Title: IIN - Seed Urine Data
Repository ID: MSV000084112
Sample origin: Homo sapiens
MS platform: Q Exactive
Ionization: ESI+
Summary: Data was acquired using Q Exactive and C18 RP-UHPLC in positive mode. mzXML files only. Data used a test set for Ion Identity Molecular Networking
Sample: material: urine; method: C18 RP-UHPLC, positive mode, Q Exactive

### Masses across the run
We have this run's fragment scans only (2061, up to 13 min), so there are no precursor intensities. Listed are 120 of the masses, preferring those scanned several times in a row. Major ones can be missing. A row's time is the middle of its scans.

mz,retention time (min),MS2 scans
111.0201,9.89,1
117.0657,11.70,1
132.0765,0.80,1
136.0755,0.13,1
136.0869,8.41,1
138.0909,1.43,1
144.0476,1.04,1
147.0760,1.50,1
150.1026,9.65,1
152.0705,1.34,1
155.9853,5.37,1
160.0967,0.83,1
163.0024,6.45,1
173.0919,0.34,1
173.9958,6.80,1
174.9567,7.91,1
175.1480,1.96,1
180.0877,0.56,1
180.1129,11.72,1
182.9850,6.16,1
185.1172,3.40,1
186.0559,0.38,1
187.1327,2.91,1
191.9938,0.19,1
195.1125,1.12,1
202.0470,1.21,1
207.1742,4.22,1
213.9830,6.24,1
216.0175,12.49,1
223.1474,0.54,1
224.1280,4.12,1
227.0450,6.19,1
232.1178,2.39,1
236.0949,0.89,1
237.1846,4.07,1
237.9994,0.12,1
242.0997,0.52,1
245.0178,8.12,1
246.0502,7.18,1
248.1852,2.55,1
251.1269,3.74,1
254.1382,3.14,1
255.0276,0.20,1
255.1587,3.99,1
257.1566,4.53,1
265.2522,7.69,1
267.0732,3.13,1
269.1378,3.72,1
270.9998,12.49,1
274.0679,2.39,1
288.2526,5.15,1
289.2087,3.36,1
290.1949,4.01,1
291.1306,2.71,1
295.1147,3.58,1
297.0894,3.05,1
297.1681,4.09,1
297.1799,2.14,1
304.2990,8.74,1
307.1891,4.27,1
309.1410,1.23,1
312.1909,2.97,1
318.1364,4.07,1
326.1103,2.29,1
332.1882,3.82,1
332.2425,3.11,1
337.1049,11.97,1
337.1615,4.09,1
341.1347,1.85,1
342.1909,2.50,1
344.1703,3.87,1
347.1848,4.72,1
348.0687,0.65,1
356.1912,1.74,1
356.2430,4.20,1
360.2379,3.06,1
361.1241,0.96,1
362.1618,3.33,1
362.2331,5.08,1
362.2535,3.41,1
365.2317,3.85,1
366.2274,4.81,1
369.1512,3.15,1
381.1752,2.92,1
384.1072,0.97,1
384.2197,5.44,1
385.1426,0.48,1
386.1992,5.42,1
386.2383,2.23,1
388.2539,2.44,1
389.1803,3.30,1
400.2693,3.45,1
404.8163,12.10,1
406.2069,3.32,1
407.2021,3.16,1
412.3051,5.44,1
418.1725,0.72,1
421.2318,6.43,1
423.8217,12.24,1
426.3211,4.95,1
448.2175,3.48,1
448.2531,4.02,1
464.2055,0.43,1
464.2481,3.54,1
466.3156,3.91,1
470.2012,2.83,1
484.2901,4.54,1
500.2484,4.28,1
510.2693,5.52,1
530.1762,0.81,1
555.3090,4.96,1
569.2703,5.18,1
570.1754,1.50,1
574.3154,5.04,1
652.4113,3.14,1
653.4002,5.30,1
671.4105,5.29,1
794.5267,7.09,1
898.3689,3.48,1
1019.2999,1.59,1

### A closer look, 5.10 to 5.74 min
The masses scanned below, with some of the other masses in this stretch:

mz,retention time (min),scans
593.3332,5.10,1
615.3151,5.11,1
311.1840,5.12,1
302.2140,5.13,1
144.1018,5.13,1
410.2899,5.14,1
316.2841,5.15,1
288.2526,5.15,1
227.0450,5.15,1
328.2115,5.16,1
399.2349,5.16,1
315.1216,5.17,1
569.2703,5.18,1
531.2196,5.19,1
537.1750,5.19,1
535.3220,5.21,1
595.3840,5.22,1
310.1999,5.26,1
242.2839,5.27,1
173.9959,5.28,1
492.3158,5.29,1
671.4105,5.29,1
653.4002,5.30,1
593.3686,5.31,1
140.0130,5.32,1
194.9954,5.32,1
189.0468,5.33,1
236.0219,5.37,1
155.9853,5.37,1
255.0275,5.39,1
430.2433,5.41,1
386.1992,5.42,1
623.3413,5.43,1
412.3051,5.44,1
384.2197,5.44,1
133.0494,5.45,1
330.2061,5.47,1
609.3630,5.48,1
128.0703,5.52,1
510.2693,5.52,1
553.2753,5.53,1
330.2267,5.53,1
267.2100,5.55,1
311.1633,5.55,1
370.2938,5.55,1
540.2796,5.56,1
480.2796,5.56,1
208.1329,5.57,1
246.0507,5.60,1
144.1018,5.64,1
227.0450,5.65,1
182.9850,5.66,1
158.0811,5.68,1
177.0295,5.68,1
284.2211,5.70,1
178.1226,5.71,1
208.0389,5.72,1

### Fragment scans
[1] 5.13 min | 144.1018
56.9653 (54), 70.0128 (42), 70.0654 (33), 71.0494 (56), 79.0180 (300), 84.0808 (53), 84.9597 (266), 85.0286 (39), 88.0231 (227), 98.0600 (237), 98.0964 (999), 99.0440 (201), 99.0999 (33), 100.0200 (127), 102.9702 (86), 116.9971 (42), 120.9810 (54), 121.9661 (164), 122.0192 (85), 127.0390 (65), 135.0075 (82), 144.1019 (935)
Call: Composition C7H14NO2+; not identified further.
Peak assignments: 144.1019 = precursor | 99.0440 = C5H7O2+ (loss of C2H7N) | 98.0964 = C6H12N+ (loss of CH2O2) | 98.0600 = C5H8NO+ (loss of C2H6O) | 84.0808 = C5H10N+ (loss of C2H4O2) | 79.0180 = C5H3O+ | 71.0494 = C4H7O+ (loss of C3H7NO)

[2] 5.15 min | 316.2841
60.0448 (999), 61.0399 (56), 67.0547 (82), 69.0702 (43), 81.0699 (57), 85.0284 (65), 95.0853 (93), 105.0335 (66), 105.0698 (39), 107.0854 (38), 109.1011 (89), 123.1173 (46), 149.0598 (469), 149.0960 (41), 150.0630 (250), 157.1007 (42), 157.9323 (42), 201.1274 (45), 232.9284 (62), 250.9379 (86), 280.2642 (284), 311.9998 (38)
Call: C18H38NO3+; most likely C18H37NO3 as [M+H]+. No structure assigned.
Possible structures for C18H37NO3 [M+H]+ (probability): Prosopine, CC(O)CCCCCCCCCCC1CCC(O)C(CO)N1 14% | 2-(hydroxymethyl)-5-tridecylpyrrolidine-3,4-diol, CCCCCCCCCCCCCC1NC(CO)C(O)C1O 4% | not listed 82%
Peak assignments: 280.2642 = C18H34NO+ (loss of 2 H2O) | 149.0960 = C10H13O+ | 123.1173 = C9H15+ | 109.1011 = C8H13+ | 95.0853 = C7H11+ | 85.0284 = C4H5O2+ | 81.0699 = C6H9+ | 69.0702 = C5H9+ | 67.0547 = C5H7+ | 60.0448 = C2H6NO+

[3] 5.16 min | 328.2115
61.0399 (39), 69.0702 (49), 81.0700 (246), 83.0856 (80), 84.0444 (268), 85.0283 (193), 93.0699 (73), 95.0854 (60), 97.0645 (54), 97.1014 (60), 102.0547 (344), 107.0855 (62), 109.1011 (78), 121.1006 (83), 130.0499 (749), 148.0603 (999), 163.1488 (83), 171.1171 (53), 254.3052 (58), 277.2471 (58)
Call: Composition C17H30NO5+; not identified further. Likely class: Carboxylic acids and derivatives.
Peak assignments: 171.1171 = C13H15+ | 163.1488 = C12H19+ | 148.0603 = C5H10NO4+ | 130.0499 = C5H8NO3+ | 121.1006 = C9H13+ | 109.1011 = C8H13+ | 107.0855 = C8H11+ | 102.0547 = C4H8NO2+ | 97.1014 = C7H13+ | 97.0645 = C6H9O+ | 95.0854 = C7H11+ | 93.0699 = C7H9+ | 85.0283 = C4H5O2+ | 84.0444 = C4H6NO+ | 83.0856 = C6H11+ | 81.0700 = C6H9+ | 69.0702 = C5H9+

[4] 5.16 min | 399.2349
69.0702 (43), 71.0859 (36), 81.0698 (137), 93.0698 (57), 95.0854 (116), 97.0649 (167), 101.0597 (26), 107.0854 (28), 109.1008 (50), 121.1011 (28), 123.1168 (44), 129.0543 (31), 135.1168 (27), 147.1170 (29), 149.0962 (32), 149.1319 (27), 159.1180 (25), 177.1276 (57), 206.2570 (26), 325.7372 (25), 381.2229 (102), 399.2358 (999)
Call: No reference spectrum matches. Candidate ion formulas, none certain: C19H36NaO7+ 0.64; C25H35O2S+ 0.24. If right, neutral C19H36O7, [M+Na]+. If C19H36NaO7+: peaks explained: 381.2229 C19H34NaO6+, 177.1276 C12H17O+, 149.1319 C11H17+, 149.0962 C10H13O+, 147.1170 C11H15+, 135.1168 C10H15+, 129.0543 C6H9O3+, 123.1168 C9H15+, 121.1011 C9H13+, 109.1008 C8H13+, 107.0854 C8H11+, 101.0597 C5H9O2+, 97.0649 C6H9O+, 95.0854 C7H11+, 93.0698 C7H9+, 81.0698 C6H9+, 71.0859 C5H11+, 69.0702 C5H9+.

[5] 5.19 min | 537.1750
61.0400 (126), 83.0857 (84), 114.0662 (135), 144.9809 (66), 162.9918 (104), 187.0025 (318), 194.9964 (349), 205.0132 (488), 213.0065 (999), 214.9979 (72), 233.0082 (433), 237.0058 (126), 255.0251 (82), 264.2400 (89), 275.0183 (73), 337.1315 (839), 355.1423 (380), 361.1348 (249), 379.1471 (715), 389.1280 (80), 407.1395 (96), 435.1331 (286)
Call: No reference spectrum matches. Formula: undetermined. Low-mass fragments fit 114.0662 C4H8N3O+, 83.0857 C6H11+.

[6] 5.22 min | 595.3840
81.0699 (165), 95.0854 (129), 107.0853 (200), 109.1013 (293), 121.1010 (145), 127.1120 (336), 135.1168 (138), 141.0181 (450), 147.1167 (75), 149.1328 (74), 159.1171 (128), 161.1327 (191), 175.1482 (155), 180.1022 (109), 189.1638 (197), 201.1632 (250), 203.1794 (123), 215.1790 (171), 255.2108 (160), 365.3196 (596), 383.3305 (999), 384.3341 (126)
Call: Composition C33H55O9+; not identified further. Likely class: Steroids and steroid derivatives.
Peak assignments: 383.3305 = C27H43O+ | 365.3196 = C27H41+ | 255.2108 = C19H27+ | 215.1790 = C16H23+ | 203.1794 = C15H23+ | 201.1632 = C15H21+ | 189.1638 = C14H21+ | 175.1482 = C13H19+ | 161.1327 = C12H17+ | 159.1171 = C12H15+ | 149.1328 = C11H17+ | 147.1167 = C11H15+ | 141.0181 = C6H5O4+ | 135.1168 = C10H15+ | 127.1120 = C8H15O+ | 121.1010 = C9H13+ | 109.1013 = C8H13+ | 107.0853 = C8H11+ | 95.0854 = C7H11+ | 81.0699 = C6H9+

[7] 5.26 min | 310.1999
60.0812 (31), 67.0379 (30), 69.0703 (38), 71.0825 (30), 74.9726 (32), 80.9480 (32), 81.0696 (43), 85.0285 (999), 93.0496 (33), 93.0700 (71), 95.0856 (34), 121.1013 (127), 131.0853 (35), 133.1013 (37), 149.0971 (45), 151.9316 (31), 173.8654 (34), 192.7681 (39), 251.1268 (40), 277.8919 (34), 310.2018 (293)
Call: Level 3: CAR 10:3 | C17H27NO4 | [M+H]+.
Peak assignments: 310.2018 = precursor | 121.1013 = C9H13+ | 93.0700 = C7H9+ | 85.0285 = C4H5O2+ | 81.0696 = C6H9+

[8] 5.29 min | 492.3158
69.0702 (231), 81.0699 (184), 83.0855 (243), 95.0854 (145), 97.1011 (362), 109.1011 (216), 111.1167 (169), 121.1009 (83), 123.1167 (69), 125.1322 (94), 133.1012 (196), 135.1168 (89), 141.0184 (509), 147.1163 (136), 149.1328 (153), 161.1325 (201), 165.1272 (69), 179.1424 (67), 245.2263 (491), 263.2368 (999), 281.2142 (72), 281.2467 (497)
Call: C24H46NO9+; most likely C24H42O9 as [M+NH4]+. No structure assigned. Likely class: Fatty Acyls.
Possible structures for C24H42O9 [M+NH4]+ (probability): CCCCCCC(CC=CCCCCCCCC(=O)O)OC1OC(C(=O)O)C(O)C(O)C1O (in silico) 8% | CCCCCCCCC=CC(CCCCCCC(=O)O)OC1OC(C(=O)O)C(O)C(O)C1O (in silico) 3% | not listed 89%
Peak assignments: 281.2467 = C18H33O2+ | 263.2368 = C18H31O+ | 245.2263 = C18H29+ | 179.1424 = C12H19O+ | 165.1272 = C11H17O+ | 161.1325 = C12H17+ | 149.1328 = C11H17+ | 147.1163 = C11H15+ | 141.0184 = C6H5O4+ | 135.1168 = C10H15+ | 133.1012 = C10H13+ | 125.1322 = C9H17+ | 123.1167 = C9H15+ | 121.1009 = C9H13+ | 111.1167 = C8H15+ | 109.1011 = C8H13+ | 97.1011 = C7H13+ | 95.0854 = C7H11+ | 83.0855 = C6H11+ | 81.0699 = C6H9+ | 69.0702 = C5H9+

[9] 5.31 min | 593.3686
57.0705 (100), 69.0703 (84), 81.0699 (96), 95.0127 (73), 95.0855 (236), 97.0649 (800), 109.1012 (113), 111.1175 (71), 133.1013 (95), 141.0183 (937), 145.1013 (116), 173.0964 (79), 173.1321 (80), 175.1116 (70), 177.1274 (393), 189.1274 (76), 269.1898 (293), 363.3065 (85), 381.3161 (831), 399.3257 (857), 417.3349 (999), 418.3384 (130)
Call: C33H53O9+; most likely C33H52O9 as [M+H]+. No structure assigned. Likely class: Steroids and steroid derivatives.
Peak assignments: 417.3349 = C27H45O3+ | 399.3257 = C27H43O2+ | 381.3161 = C27H41O+ | 269.1898 = C19H25O+ | 189.1274 = C13H17O+ | 177.1274 = C12H17O+ | 175.1116 = C12H15O+ | 173.1321 = C13H17+ | 173.0964 = C12H13O+ | 145.1013 = C11H13+ | 141.0183 = C6H5O4+ | 133.1013 = C10H13+ | 111.1175 = C8H15+ | 109.1012 = C8H13+ | 97.0649 = C6H9O+ | 95.0855 = C7H11+ | 95.0127 = C5H3O2+ | 81.0699 = C6H9+ | 69.0703 = C5H9+ | 57.0705 = C4H9+

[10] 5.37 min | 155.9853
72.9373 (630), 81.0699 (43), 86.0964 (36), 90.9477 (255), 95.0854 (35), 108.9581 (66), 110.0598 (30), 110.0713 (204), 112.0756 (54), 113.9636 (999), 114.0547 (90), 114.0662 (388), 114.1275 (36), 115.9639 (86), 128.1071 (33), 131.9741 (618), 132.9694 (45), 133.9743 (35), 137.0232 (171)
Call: Likely iron adduct ion: FeC3H6N3O+.

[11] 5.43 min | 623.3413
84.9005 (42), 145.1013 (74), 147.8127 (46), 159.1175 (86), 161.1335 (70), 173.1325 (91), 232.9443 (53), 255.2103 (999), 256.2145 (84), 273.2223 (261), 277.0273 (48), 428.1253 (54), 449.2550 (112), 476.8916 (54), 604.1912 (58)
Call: C33H51O11+; most likely C33H50O11 as [M+H]+. No structure assigned. Likely class: Steroids and steroid derivatives.
Possible structures for C33H50O11 [M+H]+ (probability): CC1C2C(CC3C4CCC5CC(OC6OC(C(=O)O)C(O)C(O)C6O)CCC5(C)C4CCC32C)OC12CCC(C(=O)O)CO2 (in silico) 14% | not listed 86%
Peak assignments: 449.2550 = C25H37O7+ | 273.2223 = C19H29O+ | 255.2103 = C19H27+ | 173.1325 = C13H17+ | 159.1175 = C12H15+ | 145.1013 = C11H13+

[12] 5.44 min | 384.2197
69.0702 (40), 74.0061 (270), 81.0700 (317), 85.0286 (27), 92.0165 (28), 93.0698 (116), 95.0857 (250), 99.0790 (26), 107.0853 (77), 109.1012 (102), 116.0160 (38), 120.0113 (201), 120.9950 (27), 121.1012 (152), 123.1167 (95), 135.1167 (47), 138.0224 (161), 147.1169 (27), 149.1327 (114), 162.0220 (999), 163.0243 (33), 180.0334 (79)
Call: Composition C20H34NO4S+; not identified further.
Peak assignments: 180.0334 = C5H10NO4S+ | 162.0220 = C5H8NO3S+ | 149.1327 = C11H17+ | 138.0224 = C3H8NO3S+ | 135.1167 = C10H15+ | 123.1167 = C9H15+ | 121.1012 = C9H13+ | 120.0113 = C3H6NO2S+ | 109.1012 = C8H13+ | 107.0853 = C8H11+ | 95.0857 = C7H11+ | 93.0698 = C7H9+ | 81.0700 = C6H9+ | 74.0061 = C2H4NS+

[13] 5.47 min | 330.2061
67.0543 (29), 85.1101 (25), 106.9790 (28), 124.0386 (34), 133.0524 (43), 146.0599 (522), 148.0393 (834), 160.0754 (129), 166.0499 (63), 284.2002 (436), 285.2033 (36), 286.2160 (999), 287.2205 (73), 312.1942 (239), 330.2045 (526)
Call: C20H28NO3+ fits the precursor's mass; [M+H]+ of C20H27NO3. Structure not assigned.
Peak assignments: 330.2045 = precursor | 286.2160 = C19H28NO+ (loss of CO2) | 284.2002 = C19H26NO+ (loss of CH2O2) | 166.0499 = C8H8NO3+ | 160.0754 = C10H10NO+ | 148.0393 = C8H6NO2+ | 146.0599 = C9H8NO+

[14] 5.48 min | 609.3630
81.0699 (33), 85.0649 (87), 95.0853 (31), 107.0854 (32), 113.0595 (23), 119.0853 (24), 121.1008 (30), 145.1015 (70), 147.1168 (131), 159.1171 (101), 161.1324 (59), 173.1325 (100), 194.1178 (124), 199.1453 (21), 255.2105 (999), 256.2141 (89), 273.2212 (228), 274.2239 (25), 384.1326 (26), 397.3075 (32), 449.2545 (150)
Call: C33H53O10+; most likely C33H52O10 as [M+H]+. No structure assigned. Likely class: Steroids and steroid derivatives.
Peak assignments: 449.2545 = C25H37O7+ | 273.2212 = C19H29O+ | 255.2105 = C19H27+ | 173.1325 = C13H17+ | 161.1324 = C12H17+ | 159.1171 = C12H15+ | 147.1168 = C11H15+ | 145.1015 = C11H13+ | 85.0649 = C5H9O+

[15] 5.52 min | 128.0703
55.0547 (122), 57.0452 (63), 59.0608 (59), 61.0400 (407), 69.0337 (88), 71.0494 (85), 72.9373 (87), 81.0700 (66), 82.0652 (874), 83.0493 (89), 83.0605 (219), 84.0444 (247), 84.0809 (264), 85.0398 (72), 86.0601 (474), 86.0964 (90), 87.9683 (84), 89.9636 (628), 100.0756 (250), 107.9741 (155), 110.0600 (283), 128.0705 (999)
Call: Composition C6H10NO2+; not identified further.
Peak assignments: 128.0705 = precursor | 110.0600 = C6H8NO+ (loss of H2O) | 100.0756 = C5H10NO+ (loss of CO) | 86.0601 = C4H8NO+ (loss of C2H2O) | 84.0809 = C5H10N+ (loss of CO2) | 84.0444 = C4H6NO+ (loss of C2H4O) | 83.0493 = C5H7O+ (loss of CH3NO) | 82.0652 = C5H8N+ (loss of CH2O2) | 71.0494 = C4H7O+ (loss of C2H3NO) | 69.0337 = C4H5O+ (loss of C2H5NO) | 55.0547 = C4H7+ (loss of C2H3NO2)

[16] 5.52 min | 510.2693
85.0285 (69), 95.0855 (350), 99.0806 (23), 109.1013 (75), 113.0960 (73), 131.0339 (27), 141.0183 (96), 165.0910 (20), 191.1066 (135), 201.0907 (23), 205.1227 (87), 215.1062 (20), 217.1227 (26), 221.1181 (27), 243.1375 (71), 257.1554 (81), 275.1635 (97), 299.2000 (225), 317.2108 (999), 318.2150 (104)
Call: C26H40NO9+; most likely C26H36O9 as [M+NH4]+. No structure assigned.
Peak assignments: 317.2108 = C20H29O3+ | 299.2000 = C20H27O2+ | 275.1635 = C17H23O3+ | 243.1375 = C16H19O2+ | 205.1227 = C13H17O2+ | 191.1066 = C12H15O2+ | 141.0183 = C6H5O4+ | 113.0960 = C7H13O+ | 109.1013 = C8H13+ | 95.0855 = C7H11+ | 85.0285 = C4H5O2+

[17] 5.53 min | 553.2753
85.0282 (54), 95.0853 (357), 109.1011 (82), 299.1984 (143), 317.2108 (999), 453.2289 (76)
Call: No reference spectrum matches. Candidate ion formulas, none certain: C30H42NaO8+ 0.36. Low-mass fragments fit 109.1011 C8H13+, 95.0853 C7H11+, 85.0282 C4H5O2+.

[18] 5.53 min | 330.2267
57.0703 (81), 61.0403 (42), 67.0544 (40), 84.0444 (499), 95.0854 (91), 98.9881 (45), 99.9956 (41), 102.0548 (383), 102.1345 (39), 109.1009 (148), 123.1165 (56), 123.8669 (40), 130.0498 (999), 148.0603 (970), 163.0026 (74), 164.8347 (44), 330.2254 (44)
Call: [M+H]+ of glutamate dodecanoic acid (C17H31NO5); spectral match. CCCCCCCCCCCC(=O)NC(CCC(=O)O)C(=O)O Branching and double-bond position are not determined by this spectrum.
Peak assignments: 330.2254 = precursor | 148.0603 = C5H10NO4+ | 130.0498 = C5H8NO3+ | 123.1165 = C9H15+ | 109.1009 = C8H13+ | 102.0548 = C4H8NO2+ | 95.0854 = C7H11+ | 84.0444 = C4H6NO+ | 67.0544 = C5H7+ | 57.0703 = C4H9+

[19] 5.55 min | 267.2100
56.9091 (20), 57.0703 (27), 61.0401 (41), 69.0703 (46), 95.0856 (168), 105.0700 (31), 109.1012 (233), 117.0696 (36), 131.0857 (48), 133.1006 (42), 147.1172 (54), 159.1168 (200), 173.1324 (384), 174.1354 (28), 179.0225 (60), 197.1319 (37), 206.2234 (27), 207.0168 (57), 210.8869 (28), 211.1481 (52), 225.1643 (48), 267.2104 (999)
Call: Composition C20H27+; not identified further.
Possible structures (probability): Dehydroabietal, CC(C)c1ccc2c(c1)CCC1C(C)(C=O)CCCC21C as [M+H-H2O]+ 14% | CC(C)c1ccc2c(c1)CC(O)C1C(C)(CO)CCCC21C as [M+H-2H2O]+ 12% | 7alpha-hydroxydehydroabietinol, CC(C)c1ccc2c(c1)C(O)CC1C(C)(CO)CCCC21C as [M+H-2H2O]+ 4% | not listed 70%
Peak assignments: 267.2104 = precursor | 225.1643 = C17H21+ (loss of C3H6) | 211.1481 = C16H19+ (loss of C4H8) | 197.1319 = C15H17+ (loss of C5H10) | 173.1324 = C13H17+ (loss of C7H10) | 159.1168 = C12H15+ | 147.1172 = C11H15+ | 133.1006 = C10H13+ | 131.0857 = C10H11+ | 117.0696 = C9H9+ | 109.1012 = C8H13+ | 105.0700 = C8H9+ | 95.0856 = C7H11+ | 69.0703 = C5H9+ | 57.0703 = C4H9+

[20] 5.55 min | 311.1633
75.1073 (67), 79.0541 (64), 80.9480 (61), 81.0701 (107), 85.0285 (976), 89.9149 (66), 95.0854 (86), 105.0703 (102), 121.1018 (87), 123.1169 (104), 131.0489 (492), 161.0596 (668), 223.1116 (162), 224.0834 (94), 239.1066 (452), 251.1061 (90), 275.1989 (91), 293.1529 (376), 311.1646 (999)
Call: Tentative composition C20H23O3+.
Peak assignments: 311.1646 = precursor | 293.1529 = C20H21O2+ (loss of H2O) | 251.1061 = C17H15O2+ (loss of C3H8O) | 239.1066 = C16H15O2+ (loss of C4H8O) | 223.1116 = C16H15O+ (loss of C4H8O2) | 161.0596 = C10H9O2+ | 131.0489 = C9H7O+ | 123.1169 = C9H15+ | 121.1018 = C9H13+ | 105.0703 = C8H9+ | 95.0854 = C7H11+ | 85.0285 = C4H5O2+ | 81.0701 = C6H9+ | 79.0541 = C6H7+

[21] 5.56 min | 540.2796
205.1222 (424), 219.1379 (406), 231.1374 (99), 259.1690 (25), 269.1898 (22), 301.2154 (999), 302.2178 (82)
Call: C27H42NO10+; most likely C27H38O10 as [M+NH4]+. No structure assigned. Likely class: Prenol lipids.
Peak assignments: 301.2154 = C20H29O2+ | 231.1374 = C15H19O2+ | 219.1379 = C14H19O2+ | 205.1222 = C13H17O2+

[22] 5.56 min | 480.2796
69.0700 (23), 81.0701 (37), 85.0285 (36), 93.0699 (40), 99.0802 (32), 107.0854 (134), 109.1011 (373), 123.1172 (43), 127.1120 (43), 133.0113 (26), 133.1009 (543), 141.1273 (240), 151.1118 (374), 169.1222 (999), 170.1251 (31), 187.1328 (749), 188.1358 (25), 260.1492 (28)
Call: C22H42NO10+; most likely C22H38O10 as [M+NH4]+. No structure assigned. Likely class: Fatty Acyls.
Peak assignments: 187.1328 = C10H19O3+ | 169.1222 = C10H17O2+ | 151.1118 = C10H15O+ | 141.1273 = C9H17O+ | 133.1009 = C10H13+ | 127.1120 = C8H15O+ | 123.1172 = C9H15+ | 109.1011 = C8H13+ | 107.0854 = C8H11+ | 93.0699 = C7H9+

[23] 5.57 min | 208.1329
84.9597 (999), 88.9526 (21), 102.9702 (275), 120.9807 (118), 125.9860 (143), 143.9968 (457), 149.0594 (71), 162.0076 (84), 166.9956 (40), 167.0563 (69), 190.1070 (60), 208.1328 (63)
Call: Tentative composition C12H18NO2+. Some main peaks are unassigned, so the spectrum may be mixed.

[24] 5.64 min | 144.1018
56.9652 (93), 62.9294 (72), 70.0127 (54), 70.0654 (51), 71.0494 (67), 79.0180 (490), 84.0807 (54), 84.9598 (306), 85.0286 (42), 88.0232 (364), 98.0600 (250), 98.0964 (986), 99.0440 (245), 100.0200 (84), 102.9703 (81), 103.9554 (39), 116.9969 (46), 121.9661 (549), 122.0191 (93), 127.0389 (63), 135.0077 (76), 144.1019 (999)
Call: Composition C7H14NO2+; not identified further.
Peak assignments: 144.1019 = precursor | 99.0440 = C5H7O2+ (loss of C2H7N) | 98.0964 = C6H12N+ (loss of CH2O2) | 98.0600 = C5H8NO+ (loss of C2H6O) | 85.0286 = C4H5O2+ (loss of C3H9N) | 84.0807 = C5H10N+ (loss of C2H4O2) | 79.0180 = C5H3O+ | 71.0494 = C4H7O+ (loss of C3H7NO) | 70.0654 = C4H8N+ (loss of C3H6O2)

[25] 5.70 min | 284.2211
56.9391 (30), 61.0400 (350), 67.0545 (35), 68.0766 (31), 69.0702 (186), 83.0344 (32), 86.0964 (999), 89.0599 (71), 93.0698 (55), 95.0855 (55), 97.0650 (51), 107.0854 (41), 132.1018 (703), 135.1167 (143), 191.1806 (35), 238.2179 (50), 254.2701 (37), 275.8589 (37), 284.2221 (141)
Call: C16H30NO3+; most likely C16H29NO3 as [M+H]+. No structure assigned. Likely class: Carboxylic acids and derivatives.
Peak assignments: 284.2221 = precursor | 135.1167 = C10H15+ | 132.1018 = C6H14NO2+ | 107.0854 = C8H11+ | 97.0650 = C6H9O+ | 95.0855 = C7H11+ | 93.0698 = C7H9+ | 86.0964 = C5H12N+ | 69.0702 = C5H9+

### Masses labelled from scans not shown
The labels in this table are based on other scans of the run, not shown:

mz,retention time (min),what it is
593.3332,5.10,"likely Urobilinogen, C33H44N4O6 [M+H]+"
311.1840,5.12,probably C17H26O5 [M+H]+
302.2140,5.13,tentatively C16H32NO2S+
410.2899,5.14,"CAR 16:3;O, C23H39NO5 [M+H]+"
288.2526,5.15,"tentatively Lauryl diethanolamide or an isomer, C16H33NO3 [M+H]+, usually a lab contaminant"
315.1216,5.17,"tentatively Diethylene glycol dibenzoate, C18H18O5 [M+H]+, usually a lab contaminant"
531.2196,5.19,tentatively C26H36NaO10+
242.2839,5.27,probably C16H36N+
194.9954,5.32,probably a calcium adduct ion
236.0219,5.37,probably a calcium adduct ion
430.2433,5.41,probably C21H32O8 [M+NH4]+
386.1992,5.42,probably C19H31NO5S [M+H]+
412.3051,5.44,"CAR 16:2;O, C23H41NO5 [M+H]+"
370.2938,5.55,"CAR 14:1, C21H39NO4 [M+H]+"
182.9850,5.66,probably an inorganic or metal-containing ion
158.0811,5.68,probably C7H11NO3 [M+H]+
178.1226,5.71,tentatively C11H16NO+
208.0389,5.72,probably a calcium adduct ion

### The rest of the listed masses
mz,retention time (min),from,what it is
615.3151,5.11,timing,probably [M+Na]+ of the molecule that gives 593.3332 (likely Urobilinogen)
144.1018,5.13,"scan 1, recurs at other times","C7H14NO2+ (perhaps background, or a peak's tail)"
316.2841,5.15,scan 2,probably C18H37NO3 [M+H]+
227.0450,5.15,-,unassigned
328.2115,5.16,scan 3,C17H30NO5+
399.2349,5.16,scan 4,unassigned
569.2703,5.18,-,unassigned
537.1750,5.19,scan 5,unassigned
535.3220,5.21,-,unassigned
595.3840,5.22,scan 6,C33H55O9+
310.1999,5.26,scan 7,"CAR 10:3, C17H27NO4 [M+H]+"
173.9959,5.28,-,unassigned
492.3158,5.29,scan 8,probably C24H42O9 [M+NH4]+
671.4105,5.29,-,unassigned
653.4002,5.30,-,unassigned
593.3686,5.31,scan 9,probably C33H52O9 [M+H]+
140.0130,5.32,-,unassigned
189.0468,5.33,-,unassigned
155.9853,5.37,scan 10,probably an iron adduct ion
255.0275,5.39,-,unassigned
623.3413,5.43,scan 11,probably C33H50O11 [M+H]+
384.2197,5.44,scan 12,C20H34NO4S+
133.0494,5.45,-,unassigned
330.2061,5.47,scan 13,probably C20H27NO3 [M+H]+
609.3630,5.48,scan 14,probably C33H52O10 [M+H]+
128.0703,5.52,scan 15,C6H10NO2+
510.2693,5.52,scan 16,probably C26H36O9 [M+NH4]+
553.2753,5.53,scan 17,unassigned
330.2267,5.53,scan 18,"putatively glutamate dodecanoic acid or an isomer, C17H31NO5 [M+H]+"
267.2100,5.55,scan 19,C20H27+
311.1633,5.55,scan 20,tentatively C20H23O3+
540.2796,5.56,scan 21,probably C27H38O10 [M+NH4]+
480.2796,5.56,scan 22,probably C22H38O10 [M+NH4]+
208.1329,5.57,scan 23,tentatively C12H18NO2+ (the spectrum may be mixed)
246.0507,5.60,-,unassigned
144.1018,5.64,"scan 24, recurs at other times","C7H14NO2+ (perhaps background, or a peak's tail)"
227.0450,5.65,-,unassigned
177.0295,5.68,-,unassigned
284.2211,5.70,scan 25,probably C16H29NO3 [M+H]+

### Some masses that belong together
- At 5.10 min, 2 masses probably come from one molecule, likely Urobilinogen (C33H44N4O6): 593.3332 [M+H]+ and 615.3151 [M+Na]+.